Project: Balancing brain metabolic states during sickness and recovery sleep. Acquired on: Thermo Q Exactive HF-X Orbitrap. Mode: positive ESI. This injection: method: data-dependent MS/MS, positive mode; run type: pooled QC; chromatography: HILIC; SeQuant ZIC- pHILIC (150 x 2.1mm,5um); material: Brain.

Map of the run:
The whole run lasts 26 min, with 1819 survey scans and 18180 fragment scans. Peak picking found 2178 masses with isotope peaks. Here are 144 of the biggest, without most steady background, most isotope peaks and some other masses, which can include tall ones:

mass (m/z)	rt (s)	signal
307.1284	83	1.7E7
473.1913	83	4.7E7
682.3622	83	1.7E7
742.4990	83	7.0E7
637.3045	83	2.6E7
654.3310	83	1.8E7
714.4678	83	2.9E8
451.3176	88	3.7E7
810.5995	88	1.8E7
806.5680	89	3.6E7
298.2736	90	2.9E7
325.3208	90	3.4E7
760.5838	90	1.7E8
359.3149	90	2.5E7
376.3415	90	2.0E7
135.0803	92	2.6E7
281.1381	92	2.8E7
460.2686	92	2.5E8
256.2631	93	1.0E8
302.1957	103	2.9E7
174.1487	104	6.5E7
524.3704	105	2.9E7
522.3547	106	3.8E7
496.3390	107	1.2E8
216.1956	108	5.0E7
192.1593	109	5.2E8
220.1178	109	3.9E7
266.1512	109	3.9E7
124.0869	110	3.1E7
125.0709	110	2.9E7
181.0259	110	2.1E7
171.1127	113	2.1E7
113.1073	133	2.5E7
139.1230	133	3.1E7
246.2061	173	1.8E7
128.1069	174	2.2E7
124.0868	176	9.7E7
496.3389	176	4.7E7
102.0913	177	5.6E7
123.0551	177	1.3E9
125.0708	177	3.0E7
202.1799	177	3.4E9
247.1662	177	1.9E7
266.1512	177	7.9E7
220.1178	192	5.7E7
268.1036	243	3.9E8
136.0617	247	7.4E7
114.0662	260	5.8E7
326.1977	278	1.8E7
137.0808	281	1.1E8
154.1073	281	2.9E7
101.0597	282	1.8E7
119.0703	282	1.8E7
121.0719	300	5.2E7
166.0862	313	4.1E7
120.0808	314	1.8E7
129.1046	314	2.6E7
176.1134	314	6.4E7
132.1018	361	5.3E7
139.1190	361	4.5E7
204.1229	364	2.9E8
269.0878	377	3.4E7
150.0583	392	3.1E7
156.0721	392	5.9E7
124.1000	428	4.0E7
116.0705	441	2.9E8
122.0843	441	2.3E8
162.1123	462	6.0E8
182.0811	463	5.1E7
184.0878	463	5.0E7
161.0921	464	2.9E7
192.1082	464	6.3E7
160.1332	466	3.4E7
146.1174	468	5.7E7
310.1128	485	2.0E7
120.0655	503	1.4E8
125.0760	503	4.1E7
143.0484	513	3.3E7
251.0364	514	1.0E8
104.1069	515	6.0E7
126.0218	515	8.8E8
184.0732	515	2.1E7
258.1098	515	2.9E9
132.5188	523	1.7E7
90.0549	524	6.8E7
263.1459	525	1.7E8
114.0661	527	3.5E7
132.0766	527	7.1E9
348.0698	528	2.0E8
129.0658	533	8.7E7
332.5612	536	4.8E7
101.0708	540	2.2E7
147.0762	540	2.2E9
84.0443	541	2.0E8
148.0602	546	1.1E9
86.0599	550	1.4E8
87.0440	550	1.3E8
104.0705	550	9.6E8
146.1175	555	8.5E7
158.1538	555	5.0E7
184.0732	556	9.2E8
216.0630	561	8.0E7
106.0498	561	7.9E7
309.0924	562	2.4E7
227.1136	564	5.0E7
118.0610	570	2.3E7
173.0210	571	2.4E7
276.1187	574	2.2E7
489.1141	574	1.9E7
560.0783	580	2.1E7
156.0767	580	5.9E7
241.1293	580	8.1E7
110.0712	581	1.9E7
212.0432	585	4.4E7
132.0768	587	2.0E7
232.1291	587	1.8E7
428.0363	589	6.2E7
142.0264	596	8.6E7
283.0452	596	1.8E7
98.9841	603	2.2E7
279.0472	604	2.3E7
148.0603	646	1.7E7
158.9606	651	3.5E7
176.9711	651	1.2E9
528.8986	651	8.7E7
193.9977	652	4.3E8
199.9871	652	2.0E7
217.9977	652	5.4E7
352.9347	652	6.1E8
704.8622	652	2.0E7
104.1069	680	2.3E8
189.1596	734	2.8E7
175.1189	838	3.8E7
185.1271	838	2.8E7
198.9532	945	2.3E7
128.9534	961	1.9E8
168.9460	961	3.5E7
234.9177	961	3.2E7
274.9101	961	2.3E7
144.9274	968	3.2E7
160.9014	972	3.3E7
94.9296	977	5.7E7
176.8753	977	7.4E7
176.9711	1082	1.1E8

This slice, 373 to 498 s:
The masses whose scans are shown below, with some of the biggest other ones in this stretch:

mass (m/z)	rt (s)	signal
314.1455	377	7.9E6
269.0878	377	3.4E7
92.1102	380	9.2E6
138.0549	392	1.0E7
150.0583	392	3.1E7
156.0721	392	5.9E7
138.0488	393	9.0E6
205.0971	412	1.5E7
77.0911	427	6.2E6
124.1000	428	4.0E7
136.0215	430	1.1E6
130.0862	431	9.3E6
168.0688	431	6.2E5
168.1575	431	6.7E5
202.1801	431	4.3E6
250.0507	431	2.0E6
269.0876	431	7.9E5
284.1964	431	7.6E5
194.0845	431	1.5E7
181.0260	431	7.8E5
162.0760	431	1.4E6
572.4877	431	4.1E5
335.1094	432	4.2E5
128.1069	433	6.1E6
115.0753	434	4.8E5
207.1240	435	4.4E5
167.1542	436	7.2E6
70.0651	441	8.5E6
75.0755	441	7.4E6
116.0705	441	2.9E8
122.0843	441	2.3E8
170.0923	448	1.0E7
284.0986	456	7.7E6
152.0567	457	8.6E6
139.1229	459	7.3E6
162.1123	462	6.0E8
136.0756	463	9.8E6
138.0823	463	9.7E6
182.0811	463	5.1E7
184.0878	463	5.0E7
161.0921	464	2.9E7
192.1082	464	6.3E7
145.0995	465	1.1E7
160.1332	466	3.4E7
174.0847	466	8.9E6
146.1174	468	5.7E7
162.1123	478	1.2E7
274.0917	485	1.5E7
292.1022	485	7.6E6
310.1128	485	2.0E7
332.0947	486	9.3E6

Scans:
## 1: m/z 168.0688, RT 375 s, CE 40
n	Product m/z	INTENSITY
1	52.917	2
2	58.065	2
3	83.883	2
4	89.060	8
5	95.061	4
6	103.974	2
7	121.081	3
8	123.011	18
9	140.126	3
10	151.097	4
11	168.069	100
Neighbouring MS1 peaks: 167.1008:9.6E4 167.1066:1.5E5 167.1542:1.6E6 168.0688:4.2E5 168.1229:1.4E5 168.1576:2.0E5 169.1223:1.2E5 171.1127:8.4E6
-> Tentative composition C5H14NO3S+.
Assigned peaks: 168.069 precursor; 123.011 C3H7O3S+ loss of C2H7N; 89.060 C4H9O2+ loss of CH5NOS; 58.065 C3H8N+
Structure candidates for C5H13NO3S [M+H]+, most likely first: 0.30 3-(dimethylamino)propane-1-sulfonic acid, CN(C)CCCS(=O)(=O)O; 0.70 not listed

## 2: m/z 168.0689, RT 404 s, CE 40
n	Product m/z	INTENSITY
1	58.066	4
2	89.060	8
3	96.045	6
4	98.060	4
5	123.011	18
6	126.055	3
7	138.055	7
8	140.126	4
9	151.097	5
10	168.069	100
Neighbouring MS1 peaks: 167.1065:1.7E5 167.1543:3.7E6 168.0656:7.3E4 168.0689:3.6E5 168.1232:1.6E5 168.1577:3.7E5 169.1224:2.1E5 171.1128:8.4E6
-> Composition C5H14NO3S+; not identified further. Another ion of the same compound would help confirm this.
Assigned peaks: 168.069 precursor; 123.011 C3H7O3S+ loss of C2H7N; 98.060 C5H8NO+; 96.045 C5H6NO+; 89.060 C4H9O2+ loss of CH5NOS; 58.066 C3H8N+

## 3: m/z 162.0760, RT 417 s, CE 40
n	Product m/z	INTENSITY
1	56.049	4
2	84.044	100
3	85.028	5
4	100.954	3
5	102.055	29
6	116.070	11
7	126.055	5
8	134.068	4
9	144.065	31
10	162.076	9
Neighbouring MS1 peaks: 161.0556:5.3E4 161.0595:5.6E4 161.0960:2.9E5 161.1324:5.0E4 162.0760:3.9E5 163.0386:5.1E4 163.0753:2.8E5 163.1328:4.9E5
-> Composition C6H12NO4+; not identified further.
Assigned peaks: 162.076 precursor; 144.065 C6H10NO3+ loss of H2O; 126.055 C6H8NO2+ loss of 2 H2O; 116.070 C5H10NO2+ loss of CH2O2; 102.055 C4H8NO2+ loss of C2H4O2; 85.028 C4H5O2+ loss of C2H7NO2; 84.044 C4H6NO+ loss of C2H6O3

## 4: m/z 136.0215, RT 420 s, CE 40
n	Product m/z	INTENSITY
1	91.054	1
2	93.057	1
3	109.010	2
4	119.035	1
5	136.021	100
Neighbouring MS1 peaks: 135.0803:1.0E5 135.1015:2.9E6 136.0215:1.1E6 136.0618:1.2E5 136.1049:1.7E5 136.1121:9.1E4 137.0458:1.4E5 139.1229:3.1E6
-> Composition C7H6NS+; not identified further.

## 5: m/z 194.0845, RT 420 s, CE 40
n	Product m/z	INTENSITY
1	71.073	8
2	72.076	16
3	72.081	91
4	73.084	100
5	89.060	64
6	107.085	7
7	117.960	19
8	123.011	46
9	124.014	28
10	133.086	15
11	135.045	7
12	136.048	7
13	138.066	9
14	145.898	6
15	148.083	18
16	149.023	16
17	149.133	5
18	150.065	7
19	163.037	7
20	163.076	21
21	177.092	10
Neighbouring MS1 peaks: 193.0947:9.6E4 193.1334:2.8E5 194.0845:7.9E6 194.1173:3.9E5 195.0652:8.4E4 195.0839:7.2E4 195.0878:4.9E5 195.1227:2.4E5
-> Tentative composition C7H16NO3S+. Some main peaks are unassigned, so the spectrum may be mixed.

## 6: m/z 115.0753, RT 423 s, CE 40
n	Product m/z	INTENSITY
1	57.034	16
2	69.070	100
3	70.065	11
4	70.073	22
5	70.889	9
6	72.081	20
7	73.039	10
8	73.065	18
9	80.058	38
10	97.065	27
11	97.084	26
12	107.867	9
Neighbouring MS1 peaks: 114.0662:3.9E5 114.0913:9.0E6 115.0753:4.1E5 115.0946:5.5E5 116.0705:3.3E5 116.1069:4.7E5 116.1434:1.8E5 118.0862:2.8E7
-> Precursor loses CH2O2 to 69.070. By mass alone: 97.065 C6H9O+, 73.065 C4H9O+, 73.039 C2H5N2O+, 70.065 C4H8N+, 69.070 C5H9+, 57.034 C3H5O+. The spectrum may be mixed.

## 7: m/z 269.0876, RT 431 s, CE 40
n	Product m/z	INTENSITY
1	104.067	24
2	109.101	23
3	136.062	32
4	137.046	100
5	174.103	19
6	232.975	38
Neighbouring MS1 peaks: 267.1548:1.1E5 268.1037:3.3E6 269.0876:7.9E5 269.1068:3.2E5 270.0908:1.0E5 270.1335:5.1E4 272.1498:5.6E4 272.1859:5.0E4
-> [M+H]+ of C10H12N4O5; best candidate, uncertain: Allopurinol riboside, OCC1OC(n2ncc3c(O)ncnc32)C(O)C1O.
Assigned peaks: 137.046 C5H5N4O+; 136.062 C7H8N2O+•; 109.101 C8H13+
Structure candidates for C10H12N4O5 [M+H]+, most likely first: 0.52 Allopurinol riboside, OCC1OC(n2ncc3c(O)ncnc32)C(O)C1O; 0.05 Inosine, O=c1nc[nH]c2c1ncn2C1OC(CO)C(O)C1O; 0.43 not listed

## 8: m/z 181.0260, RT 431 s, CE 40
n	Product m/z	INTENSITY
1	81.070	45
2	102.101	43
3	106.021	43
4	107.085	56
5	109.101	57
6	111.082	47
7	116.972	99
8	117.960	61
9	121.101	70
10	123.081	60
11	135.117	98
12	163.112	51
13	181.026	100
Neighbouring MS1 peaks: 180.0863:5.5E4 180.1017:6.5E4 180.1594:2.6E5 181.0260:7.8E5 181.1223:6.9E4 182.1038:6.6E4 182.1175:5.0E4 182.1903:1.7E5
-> Composition C7H10KO3+; not identified further. Another ion of the same compound would help confirm this. Some main peaks are unassigned, so the spectrum may be mixed.

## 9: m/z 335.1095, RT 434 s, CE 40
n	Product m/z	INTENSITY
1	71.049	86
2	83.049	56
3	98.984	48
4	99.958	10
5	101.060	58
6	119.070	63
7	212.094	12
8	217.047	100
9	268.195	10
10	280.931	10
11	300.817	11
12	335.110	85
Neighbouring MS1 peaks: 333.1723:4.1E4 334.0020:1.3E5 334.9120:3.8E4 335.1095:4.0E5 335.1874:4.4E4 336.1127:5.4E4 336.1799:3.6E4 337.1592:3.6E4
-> [M+H]+ of C10H23O10P; best candidate, uncertain: O=P(O)(OCC(CO)(CO)CO)OCC(CO)(CO)CO.
Assigned peaks: 335.110 precursor; 217.047 C5H14O7P+; 119.070 C5H11O3+; 101.060 C5H9O2+; 98.984 H4O4P+; 83.049 C5H7O+; 71.049 C4H7O+
Structure candidates for C10H23O10P [M+H]+, most likely first: 0.60 O=P(O)(OCC(CO)(CO)CO)OCC(CO)(CO)CO; 0.40 not listed

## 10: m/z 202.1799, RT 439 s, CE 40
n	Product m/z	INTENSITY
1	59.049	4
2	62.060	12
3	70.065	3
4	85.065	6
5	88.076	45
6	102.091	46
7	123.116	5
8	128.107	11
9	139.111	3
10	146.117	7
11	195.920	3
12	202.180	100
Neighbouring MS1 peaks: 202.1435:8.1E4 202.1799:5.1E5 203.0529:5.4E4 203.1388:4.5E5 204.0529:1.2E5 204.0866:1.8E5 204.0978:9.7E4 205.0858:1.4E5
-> Formula C11H23NO2, ion [M+H]+. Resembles 4-Hydroxy-1-(2-hydroxyethyl)-2,2,6,6-tetramethylpiperidine (CC1(C)CC(O)CC(C)(C)N1CCO) but not peak for peak; possibly an isomer.
Assigned peaks: 202.180 precursor; 146.117 C7H16NO2+ loss of C4H8; 128.107 C7H14NO+ loss of C4H10O; 123.116 C9H15+; 102.091 C5H12NO+; 88.076 C4H10NO+; 85.065 C5H9O+; 62.060 C2H8NO+; 59.049 C3H7O+

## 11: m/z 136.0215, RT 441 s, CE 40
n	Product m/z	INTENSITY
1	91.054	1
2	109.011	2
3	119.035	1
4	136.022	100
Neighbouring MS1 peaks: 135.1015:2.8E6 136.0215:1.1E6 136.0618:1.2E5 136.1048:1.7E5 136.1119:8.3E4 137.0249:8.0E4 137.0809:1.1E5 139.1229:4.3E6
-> Composition C7H6NS+; not identified further.
Assigned peaks: 136.022 precursor; 109.011 C6H5S+ loss of HCN

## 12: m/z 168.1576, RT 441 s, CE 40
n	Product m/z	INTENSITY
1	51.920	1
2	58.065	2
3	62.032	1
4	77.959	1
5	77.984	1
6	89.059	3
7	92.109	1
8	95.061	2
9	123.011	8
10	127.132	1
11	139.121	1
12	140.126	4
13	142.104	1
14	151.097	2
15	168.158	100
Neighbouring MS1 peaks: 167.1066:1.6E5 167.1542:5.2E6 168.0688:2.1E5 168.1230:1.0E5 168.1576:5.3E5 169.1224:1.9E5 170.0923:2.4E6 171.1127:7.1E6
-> Composition C10H19N2+; not identified further. The selected precursor is its M+1 isotope peak.

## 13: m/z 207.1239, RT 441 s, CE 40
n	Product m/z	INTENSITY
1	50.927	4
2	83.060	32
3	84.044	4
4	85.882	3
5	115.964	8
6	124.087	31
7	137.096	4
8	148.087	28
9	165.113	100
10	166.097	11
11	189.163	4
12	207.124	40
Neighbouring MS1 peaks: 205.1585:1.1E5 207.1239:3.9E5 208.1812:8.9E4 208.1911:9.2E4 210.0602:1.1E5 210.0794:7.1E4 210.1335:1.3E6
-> Composition C10H15N4O+; not identified further.
Assigned peaks: 207.124 precursor; 166.097 C8H12N3O+ loss of C2H3N; 165.113 C8H13N4+ loss of C2H2O; 148.087 C8H10N3+ loss of C2H5NO; 124.087 C6H10N3+ loss of C4H5NO; 83.060 C4H7N2+

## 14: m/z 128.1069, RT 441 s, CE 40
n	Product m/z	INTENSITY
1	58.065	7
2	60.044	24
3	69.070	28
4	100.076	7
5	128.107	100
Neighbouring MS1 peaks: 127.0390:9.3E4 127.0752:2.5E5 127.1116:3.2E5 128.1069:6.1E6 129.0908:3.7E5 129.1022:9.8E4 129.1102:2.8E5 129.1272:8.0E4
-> Composition C7H14NO+; not identified further. Possibly formed in the source.
Assigned peaks: 128.107 precursor; 100.076 C5H10NO+ loss of C2H4; 69.070 C5H9+ loss of C2H5NO; 60.044 C2H6NO+ loss of C5H8; 58.065 C3H8N+ loss of C4H6O

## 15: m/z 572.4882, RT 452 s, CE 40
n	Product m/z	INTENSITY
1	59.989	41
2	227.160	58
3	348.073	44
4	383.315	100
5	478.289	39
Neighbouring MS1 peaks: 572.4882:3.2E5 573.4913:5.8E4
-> Lipid: TG 30:0 (C33H62O6, [M+NH4]+).
Assigned peaks: 383.315 C23H43O4+

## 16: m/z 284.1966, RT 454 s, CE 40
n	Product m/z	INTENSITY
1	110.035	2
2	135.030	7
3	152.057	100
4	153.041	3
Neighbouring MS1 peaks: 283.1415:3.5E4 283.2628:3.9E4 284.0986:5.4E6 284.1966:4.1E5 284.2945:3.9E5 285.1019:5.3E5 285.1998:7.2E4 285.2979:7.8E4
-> Tentative composition C14H26N3O3+. The call may need more than this one scan. The spectrum may be mixed.

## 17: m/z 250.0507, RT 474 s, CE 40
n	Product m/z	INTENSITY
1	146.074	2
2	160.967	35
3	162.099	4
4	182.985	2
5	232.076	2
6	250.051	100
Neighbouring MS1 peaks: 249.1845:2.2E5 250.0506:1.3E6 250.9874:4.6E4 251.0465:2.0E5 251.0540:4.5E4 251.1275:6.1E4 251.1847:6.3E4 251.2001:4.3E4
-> Composition C7H17KNO4S+; not identified further. Another ion of the same compound would help confirm this.
Assigned peaks: 250.051 precursor; 160.967 C3H6KO3S+ loss of C4H11NO

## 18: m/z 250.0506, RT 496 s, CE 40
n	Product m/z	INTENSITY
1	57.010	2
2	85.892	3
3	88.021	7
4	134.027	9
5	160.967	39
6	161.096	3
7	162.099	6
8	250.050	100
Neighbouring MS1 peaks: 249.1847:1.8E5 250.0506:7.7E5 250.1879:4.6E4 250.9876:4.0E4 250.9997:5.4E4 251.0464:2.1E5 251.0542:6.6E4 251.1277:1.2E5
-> Composition C7H17KNO4S+; not identified further. Another ion of the same compound would help confirm this.
Assigned peaks: 250.050 precursor; 160.967 C3H6KO3S+ loss of C4H11NO; 134.027 C4H8NO2S+; 88.021 C3H6NS+

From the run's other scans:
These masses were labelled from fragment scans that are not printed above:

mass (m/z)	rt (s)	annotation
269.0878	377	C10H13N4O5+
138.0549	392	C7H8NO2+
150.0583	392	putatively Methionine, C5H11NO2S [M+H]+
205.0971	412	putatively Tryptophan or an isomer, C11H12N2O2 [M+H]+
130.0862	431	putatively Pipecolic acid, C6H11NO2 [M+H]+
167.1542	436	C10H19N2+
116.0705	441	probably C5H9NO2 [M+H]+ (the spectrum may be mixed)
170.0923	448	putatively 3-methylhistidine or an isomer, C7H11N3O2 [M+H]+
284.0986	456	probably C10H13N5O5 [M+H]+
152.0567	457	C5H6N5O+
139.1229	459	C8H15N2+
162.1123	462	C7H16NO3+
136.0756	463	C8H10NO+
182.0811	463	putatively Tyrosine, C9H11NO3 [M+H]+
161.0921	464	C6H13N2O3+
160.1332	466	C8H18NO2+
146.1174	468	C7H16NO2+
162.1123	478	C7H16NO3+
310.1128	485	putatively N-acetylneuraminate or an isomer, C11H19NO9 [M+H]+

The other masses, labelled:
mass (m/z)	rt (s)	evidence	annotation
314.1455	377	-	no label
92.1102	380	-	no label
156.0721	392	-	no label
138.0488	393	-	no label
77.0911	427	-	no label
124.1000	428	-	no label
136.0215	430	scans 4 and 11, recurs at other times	probably C7H6NS+ (perhaps background, or a peak's tail)
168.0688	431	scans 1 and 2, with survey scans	probably an isotope peak of 166.0723, and not the ion that its scan alone suggests
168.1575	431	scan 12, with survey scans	probably an isotope peak of 167.1542
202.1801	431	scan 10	tentatively 4-Hydroxy-1-(2-hydroxyethyl)-2,2,6,6-tetramethylpiperidine or an isomer, C11H23NO2 [M+H]+, usually a lab contaminant
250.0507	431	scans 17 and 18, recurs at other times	probably C7H17KNO4S+ (perhaps background, or a peak's tail)
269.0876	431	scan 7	tentatively Allopurinol riboside, C10H12N4O5 [M+H]+
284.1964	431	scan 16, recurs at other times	tentatively C14H26N3O3+ (the spectrum may be mixed) (perhaps background, or a peak's tail)
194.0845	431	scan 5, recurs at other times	tentatively C7H16NO3S+ (the spectrum may be mixed) (perhaps background, or a peak's tail)
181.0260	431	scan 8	probably C7H10KO3+ (the spectrum may be mixed)
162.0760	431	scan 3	C6H12NO4+
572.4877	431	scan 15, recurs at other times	TG 30:0, C33H62O6 [M+NH4]+ (perhaps background, or a peak's tail)
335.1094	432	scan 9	tentatively O=P(O)(OCC(CO)(CO)CO)OCC(CO)(CO)CO, C10H23O10P [M+H]+, usually a lab contaminant
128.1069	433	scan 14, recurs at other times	C7H14NO+ (perhaps background, or a peak's tail)
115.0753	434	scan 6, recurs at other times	no label (perhaps background, or a peak's tail)
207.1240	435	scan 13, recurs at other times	C10H15N4O+ (perhaps background, or a peak's tail)
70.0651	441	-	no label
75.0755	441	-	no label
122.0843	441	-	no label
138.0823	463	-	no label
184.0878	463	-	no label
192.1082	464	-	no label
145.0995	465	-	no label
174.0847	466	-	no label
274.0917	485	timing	probably [M+H-2H2O]+ of the molecule that gives 310.1128 (putatively N-acetylneuraminate or an isomer)
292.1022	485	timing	probably [M+H-H2O]+ of the molecule that gives 310.1128 (putatively N-acetylneuraminate or an isomer)
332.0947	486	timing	probably [M+Na]+ of the molecule that gives 310.1128 (putatively N-acetylneuraminate or an isomer)

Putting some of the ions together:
- At 485 s, 4 masses probably come from one molecule, putatively N-acetylneuraminate or an isomer (C11H19NO9): 310.1128 [M+H]+, 332.0947 [M+Na]+, 292.1022 [M+H-H2O]+ and 274.0917 [M+H-2H2O]+.